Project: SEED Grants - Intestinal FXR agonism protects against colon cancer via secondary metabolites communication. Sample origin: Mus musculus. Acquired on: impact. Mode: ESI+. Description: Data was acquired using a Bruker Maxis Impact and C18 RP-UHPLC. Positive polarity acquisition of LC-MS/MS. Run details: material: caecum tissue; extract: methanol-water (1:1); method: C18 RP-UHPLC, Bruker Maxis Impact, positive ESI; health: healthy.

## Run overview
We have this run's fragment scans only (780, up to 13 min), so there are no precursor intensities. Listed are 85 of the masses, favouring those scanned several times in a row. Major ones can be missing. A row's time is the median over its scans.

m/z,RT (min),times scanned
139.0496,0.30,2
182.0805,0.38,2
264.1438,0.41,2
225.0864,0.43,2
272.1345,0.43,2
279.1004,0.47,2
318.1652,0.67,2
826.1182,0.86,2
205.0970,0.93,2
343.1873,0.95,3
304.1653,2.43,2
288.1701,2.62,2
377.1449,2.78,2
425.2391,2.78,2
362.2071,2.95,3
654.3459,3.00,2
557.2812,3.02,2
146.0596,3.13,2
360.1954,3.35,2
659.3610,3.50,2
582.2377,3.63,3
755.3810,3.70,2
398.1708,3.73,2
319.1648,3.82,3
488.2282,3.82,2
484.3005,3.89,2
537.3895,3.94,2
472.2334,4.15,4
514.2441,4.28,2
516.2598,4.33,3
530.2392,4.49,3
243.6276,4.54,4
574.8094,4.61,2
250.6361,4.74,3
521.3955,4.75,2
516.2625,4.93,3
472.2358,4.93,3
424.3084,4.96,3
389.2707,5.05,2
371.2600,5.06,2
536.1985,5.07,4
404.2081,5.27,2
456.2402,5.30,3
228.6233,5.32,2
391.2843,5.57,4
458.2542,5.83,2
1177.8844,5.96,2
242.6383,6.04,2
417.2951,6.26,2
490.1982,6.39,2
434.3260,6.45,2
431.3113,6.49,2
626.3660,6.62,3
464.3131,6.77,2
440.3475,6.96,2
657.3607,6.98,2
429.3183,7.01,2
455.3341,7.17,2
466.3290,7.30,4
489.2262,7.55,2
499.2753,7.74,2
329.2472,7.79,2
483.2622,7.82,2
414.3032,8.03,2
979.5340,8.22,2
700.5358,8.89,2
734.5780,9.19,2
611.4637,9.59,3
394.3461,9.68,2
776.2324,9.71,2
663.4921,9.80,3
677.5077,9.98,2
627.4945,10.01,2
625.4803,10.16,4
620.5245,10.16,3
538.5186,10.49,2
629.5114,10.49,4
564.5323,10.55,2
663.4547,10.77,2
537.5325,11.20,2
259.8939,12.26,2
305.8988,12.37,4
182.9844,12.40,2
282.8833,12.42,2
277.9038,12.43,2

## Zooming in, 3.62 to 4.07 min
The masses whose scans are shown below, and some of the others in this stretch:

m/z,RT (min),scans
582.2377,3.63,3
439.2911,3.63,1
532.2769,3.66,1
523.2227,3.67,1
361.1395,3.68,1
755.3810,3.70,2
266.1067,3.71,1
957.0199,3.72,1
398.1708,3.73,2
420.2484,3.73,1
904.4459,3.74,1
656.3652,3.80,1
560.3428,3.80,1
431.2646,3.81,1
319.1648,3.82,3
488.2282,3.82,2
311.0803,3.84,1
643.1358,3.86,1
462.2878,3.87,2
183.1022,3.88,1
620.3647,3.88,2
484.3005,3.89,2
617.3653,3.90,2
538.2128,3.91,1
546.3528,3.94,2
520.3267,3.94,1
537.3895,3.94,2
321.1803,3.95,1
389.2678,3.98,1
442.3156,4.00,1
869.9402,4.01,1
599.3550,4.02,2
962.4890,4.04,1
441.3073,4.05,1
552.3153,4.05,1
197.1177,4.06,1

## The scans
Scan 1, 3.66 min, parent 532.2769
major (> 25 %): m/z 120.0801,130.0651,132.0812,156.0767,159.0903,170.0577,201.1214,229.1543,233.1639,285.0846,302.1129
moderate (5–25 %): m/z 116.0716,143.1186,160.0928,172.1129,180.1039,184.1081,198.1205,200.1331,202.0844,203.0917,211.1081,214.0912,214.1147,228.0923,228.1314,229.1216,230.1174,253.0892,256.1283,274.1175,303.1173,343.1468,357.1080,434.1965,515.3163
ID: Small ions: 132.0812 C9H10N+, 130.0651 C9H8N+, 120.0801 C8H10N+.

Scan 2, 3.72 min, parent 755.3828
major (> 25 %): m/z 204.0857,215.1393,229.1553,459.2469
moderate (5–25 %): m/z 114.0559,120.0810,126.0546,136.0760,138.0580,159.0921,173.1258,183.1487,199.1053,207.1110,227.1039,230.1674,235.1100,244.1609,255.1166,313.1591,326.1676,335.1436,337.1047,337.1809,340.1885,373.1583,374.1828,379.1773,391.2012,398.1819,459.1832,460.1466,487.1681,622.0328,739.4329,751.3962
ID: Small ions: 136.0760 C8H10NO+, 120.0810 C8H10N+.

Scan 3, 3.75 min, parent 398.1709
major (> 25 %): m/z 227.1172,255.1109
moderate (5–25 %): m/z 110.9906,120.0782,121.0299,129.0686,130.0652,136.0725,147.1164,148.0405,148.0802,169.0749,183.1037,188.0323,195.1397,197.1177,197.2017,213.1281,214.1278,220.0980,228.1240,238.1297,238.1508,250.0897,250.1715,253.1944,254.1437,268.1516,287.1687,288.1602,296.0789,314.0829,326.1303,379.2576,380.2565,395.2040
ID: Likely formula C21H23N3O5 ([M+H]+, ion C21H24N3O5+). This scan alone may not settle the call.
Annotated peaks:
129.0686 C10H9+
130.0652 C9H8N+
147.1164 C11H15+
169.0749 C11H9N2+
183.1037 C13H13N+•
197.1177 C11H17O3+
213.1281 C15H17O+
227.1172 C14H15N2O+
228.1240 C14H16N2O+•
255.1109 C15H15N2O2+
288.1602 C17H22NO3+
Candidates for C21H23N3O5 [M+H]+, with the chance of each:
O=C(Cc1c[nH]c2ccccc12)C(=O)N1CCCC1C(=O)N1CCCC1C(=O)O (in silico) 0.15
something else 0.85

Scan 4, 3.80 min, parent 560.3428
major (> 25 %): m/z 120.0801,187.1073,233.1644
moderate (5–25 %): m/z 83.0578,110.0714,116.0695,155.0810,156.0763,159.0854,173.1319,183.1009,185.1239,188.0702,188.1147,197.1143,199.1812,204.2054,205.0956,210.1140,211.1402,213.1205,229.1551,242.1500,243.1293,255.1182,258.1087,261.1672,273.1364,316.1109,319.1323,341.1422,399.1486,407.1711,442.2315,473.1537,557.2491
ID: Small ions: 173.1319 C13H17+, 120.0801 C8H10N+, 116.0695 C5H10NO2+.

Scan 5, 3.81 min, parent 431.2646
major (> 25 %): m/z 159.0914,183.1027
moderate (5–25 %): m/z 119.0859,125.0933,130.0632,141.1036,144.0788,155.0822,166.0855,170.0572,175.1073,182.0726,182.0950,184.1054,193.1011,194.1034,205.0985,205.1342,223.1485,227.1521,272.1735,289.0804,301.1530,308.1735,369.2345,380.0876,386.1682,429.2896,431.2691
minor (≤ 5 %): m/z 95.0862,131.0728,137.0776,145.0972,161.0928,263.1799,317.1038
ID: Small ions: 159.0914 C10H11N2+, 119.0859 C9H11+.

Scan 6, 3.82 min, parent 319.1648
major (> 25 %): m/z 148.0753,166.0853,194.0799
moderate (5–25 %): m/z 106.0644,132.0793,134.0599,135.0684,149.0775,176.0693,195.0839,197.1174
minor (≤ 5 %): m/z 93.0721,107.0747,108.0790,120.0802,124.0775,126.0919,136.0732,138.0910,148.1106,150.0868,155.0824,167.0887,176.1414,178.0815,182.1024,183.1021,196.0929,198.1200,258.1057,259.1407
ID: Likely formula C17H22N2O4 ([M+H]+, ion C17H23N2O4+).
Annotated peaks:
106.0644 C7H8N+
132.0793 C9H10N+
134.0599 C8H8NO+
148.0753 C9H10NO+
166.0853 C9H12NO2+
176.0693 C10H10NO2+
194.0799 C10H12NO3+
197.1174 C11H17O3+

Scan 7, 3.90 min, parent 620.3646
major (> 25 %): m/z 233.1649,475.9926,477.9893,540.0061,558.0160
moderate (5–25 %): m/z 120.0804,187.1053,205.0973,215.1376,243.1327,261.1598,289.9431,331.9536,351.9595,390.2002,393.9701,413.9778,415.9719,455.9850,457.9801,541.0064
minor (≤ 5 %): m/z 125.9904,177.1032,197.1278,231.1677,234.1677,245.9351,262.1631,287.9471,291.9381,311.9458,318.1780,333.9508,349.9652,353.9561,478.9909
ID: The ion is C31H50N5O8+. This scan alone may not settle the call. Some main peaks are unassigned, so the spectrum may be mixed.

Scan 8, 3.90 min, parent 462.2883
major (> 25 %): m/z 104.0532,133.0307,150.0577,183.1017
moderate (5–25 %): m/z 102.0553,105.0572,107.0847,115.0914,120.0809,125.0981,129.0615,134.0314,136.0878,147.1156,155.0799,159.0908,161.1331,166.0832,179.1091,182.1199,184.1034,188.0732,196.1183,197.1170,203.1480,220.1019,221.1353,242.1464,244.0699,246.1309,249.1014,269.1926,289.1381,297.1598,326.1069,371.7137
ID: Ion formula probably C23H44NO6S+. This scan alone may not settle the call.
Annotated peaks:
102.0553 C4H8NO2+
104.0532 C4H10NS+
107.0847 C8H11+
120.0809 C8H10N+
133.0307 C5H9O2S+
147.1156 C11H15+
150.0577 C5H12NO2S+
179.1091 C8H19O2S+
183.1017 C10H15O3+
188.0732 C8H14NO2S+
196.1183 C7H18NO5+
197.1170 C11H17O3+
221.1353 C14H21S+
246.1309 C15H20NS+
269.1926 C16H29OS+

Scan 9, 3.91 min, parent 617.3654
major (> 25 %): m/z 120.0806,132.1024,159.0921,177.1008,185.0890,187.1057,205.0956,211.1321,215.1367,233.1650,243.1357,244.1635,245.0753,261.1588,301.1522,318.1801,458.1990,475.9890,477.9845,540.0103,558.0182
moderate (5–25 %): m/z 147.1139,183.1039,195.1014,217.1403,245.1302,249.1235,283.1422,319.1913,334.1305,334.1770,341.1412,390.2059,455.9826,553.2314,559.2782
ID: Small ions: 132.1024 C6H14NO2+, 120.0806 C8H10N+.

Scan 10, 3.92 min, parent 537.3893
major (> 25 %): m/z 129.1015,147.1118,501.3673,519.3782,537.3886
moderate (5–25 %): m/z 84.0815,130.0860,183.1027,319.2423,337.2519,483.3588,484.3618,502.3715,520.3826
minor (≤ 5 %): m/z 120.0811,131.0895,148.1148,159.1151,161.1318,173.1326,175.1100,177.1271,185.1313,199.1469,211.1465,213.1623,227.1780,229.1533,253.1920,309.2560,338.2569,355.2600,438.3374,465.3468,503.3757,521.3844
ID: Likely formula C30H52N2O6 ([M+H]+, ion C30H53N2O6+). Class: Steroids and steroid derivatives.
Annotated peaks:
84.0815 C5H10N+
129.1015 C6H13N2O+
130.0860 C6H12NO2+
147.1118 C6H15N2O2+
161.1318 C12H17+
173.1326 C13H17+
177.1271 C12H17O+
183.1027 C13H13N+•
185.1313 C14H17+
199.1469 C15H19+
213.1623 C16H21+
227.1780 C17H23+
355.2600 C19H35N2O4+
438.3374 C29H44NO2+
465.3468 C30H45N2O2+
483.3588 C30H47N2O3+ (loss of 3 H2O)
501.3673 C30H49N2O4+ (loss of 2 H2O)
519.3782 C30H51N2O5+ (loss of H2O)

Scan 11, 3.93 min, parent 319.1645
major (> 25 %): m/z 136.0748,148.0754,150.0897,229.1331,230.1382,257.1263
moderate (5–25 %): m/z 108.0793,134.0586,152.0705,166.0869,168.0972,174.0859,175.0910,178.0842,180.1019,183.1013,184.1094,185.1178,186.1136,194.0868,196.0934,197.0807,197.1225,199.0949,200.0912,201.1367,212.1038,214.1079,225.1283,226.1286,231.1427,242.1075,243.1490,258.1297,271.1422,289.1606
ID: Likely formula C17H22N2O4 ([M+H]+, ion C17H23N2O4+). This scan alone may not settle the call.
Annotated peaks:
134.0586 C8H8NO+
136.0748 C8H10NO+
148.0754 C9H10NO+
152.0705 C8H10NO2+
180.1019 C10H14NO2+
183.1013 C10H15O3+
186.1136 C12H14N2+•
197.0807 C10H13O4+
199.0949 C10H15O4+
200.0912 C9H14NO4+
201.1367 C13H17N2+
214.1079 C10H16NO4+
229.1331 C14H17N2O+ (loss of C3H6O3)
243.1490 C15H19N2O+ (loss of C2H4O3)
257.1263 C15H17N2O2+ (loss of C2H6O2)
271.1422 C16H19N2O2+ (loss of CH4O2)

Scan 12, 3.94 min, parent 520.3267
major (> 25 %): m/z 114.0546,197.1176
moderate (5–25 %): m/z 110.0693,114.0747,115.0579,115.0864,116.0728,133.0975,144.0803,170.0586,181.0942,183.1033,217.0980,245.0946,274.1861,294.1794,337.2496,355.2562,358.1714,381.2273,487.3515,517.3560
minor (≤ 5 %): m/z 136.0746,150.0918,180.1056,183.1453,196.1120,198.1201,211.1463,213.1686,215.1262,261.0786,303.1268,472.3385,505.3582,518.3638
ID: Small ions: 144.0803 C10H10N+, 115.0864 C5H11N2O+, 114.0546 C5H8NO2+.

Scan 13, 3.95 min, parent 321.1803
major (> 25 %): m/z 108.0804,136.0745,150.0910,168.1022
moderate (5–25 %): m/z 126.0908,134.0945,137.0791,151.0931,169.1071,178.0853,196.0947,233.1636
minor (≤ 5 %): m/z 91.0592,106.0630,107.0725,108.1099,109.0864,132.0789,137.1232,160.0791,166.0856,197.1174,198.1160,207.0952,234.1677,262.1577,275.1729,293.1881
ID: Likely formula C17H24N2O4 ([M+H]+, ion C17H25N2O4+).
Annotated peaks:
108.0804 C7H10N+
126.0908 C7H12NO+
136.0745 C8H10NO+
150.0910 C9H12NO+
168.1022 C9H14NO2+
178.0853 C10H12NO2+
197.1174 C11H17O3+
233.1636 C14H21N2O+ (loss of C3H4O3)

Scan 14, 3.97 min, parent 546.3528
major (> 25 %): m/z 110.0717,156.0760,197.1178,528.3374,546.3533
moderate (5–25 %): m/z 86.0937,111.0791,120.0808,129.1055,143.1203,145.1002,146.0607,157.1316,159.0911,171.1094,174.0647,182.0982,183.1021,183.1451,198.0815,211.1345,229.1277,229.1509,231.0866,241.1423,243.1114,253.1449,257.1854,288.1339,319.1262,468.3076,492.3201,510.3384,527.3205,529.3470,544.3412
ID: Likely formula C30H47N3O6 ([M+H]+, ion C30H48N3O6+). Class: Steroids and steroid derivatives.
Annotated peaks:
110.0717 C5H8N3+
120.0808 C8H10N+
145.1002 C11H13+
156.0760 C6H10N3O2+
159.0911 C10H11N2+
174.0647 C9H8N3O+
183.1021 C10H15O3+
197.1178 C11H17O3+
231.0866 C10H15O6+
241.1423 C13H21O4+
243.1114 C14H15N2O2+
257.1854 C13H25N2O3+
288.1339 C15H18N3O3+
319.1262 C16H19N2O5+
492.3201 C30H42N3O3+ (loss of 3 H2O)
529.3470 C30H47N3O5+•
546.3533 C30H48N3O6+ (precursor)
Candidates for C30H47N3O6 [M+H]+, with the chance of each:
CC(CCC(=O)O)C1CCC2C3C(O)CC4CC(NC(Cc5cnc[nH]5)C(=O)O)CCC4(C)C3CC(O)C12C 0.19
His-bMCA, CC(CCC(=O)NC(Cc1cnc[nH]1)C(=O)O)C1CCC2C3C(O)C(O)C4CC(O)CCC4(C)C3CCC12C (in silico) 0.10
His-CA, CC(CCC(=O)NC(Cc1cnc[nH]1)C(=O)O)C1CCC2C3C(O)CC4CC(O)CCC4(C)C3CC(O)C12C 0.04
something else 0.67

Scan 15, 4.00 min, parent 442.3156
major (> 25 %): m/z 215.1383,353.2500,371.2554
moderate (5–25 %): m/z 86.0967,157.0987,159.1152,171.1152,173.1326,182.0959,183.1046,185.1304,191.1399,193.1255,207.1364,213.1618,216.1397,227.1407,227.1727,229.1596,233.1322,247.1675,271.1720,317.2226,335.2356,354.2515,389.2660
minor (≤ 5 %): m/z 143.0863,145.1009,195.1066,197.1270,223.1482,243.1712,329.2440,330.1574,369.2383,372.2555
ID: Ion formula probably C24H44NO6+. Some main peaks are unassigned, so the spectrum may be mixed.

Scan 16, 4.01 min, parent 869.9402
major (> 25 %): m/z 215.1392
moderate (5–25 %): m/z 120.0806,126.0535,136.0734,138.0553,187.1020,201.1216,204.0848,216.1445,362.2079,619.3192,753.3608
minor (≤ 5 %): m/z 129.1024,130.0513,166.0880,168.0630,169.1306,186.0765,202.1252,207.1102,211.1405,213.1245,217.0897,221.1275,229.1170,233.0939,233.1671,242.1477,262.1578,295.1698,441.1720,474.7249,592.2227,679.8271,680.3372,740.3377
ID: Small ions: 138.0553 C7H8NO2+, 120.0806 C8H10N+.

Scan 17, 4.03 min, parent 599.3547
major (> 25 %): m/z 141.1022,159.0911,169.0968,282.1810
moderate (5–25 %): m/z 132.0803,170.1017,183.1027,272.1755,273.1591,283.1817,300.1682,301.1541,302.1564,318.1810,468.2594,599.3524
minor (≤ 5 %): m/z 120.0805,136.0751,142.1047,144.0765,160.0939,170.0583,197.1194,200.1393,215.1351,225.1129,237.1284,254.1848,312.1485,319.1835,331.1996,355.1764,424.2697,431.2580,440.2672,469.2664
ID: Likely formula C31H46N6O6 ([M+H]+, ion C31H47N6O6+). Class: Polypeptides.
Annotated peaks:
132.0803 C9H10N+
141.1022 C7H13N2O+
159.0911 C10H11N2+
169.0968 C8H13N2O2+
183.1027 C13H13N+•
225.1129 C13H13N4+
272.1755 C16H22N3O+
273.1591 C16H21N2O2+
282.1810 C14H24N3O3+
301.1541 C17H21N2O3+
312.1485 C21H18N3+
318.1810 C17H24N3O3+
440.2672 C29H34N3O+
468.2594 C25H34N5O4+
599.3524 C31H47N6O6+ (precursor)

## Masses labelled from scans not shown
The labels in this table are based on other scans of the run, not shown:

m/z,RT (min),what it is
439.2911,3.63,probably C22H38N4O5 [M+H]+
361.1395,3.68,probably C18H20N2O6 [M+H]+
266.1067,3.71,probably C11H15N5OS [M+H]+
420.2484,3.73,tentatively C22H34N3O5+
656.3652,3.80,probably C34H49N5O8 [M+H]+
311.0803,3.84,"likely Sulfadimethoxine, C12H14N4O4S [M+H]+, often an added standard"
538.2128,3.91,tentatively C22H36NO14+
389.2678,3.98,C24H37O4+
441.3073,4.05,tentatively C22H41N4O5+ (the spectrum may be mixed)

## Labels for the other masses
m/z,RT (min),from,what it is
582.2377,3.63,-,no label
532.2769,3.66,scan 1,no label
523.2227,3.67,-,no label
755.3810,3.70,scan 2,no label
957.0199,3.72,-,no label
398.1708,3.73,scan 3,probably C21H23N3O5 [M+H]+
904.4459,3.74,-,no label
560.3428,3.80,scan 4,no label
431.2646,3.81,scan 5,no label
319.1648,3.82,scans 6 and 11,probably C17H22N2O4 [M+H]+
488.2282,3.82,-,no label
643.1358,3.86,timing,"probably [2M+Na]+ of the molecule that gives 311.0803 (likely Sulfadimethoxine), often an added standard"
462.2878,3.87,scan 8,tentatively C23H44NO6S+
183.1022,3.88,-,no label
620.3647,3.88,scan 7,probably C31H50N5O8+ (the spectrum may be mixed)
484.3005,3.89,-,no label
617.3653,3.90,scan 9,no label
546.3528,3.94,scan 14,probably C30H47N3O6 [M+H]+
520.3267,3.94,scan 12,no label
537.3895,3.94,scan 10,probably C30H52N2O6 [M+H]+
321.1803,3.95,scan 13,probably C17H24N2O4 [M+H]+
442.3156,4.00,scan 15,tentatively C24H44NO6+ (the spectrum may be mixed)
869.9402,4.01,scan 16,no label
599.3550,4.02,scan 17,probably C31H46N6O6 [M+H]+
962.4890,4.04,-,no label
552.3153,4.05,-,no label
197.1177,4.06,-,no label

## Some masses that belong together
- At 3.84 min, 2 masses probably come from one molecule, likely Sulfadimethoxine (C12H14N4O4S), often an added standard: 311.0803 [M+H]+ and 643.1358 [2M+Na]+.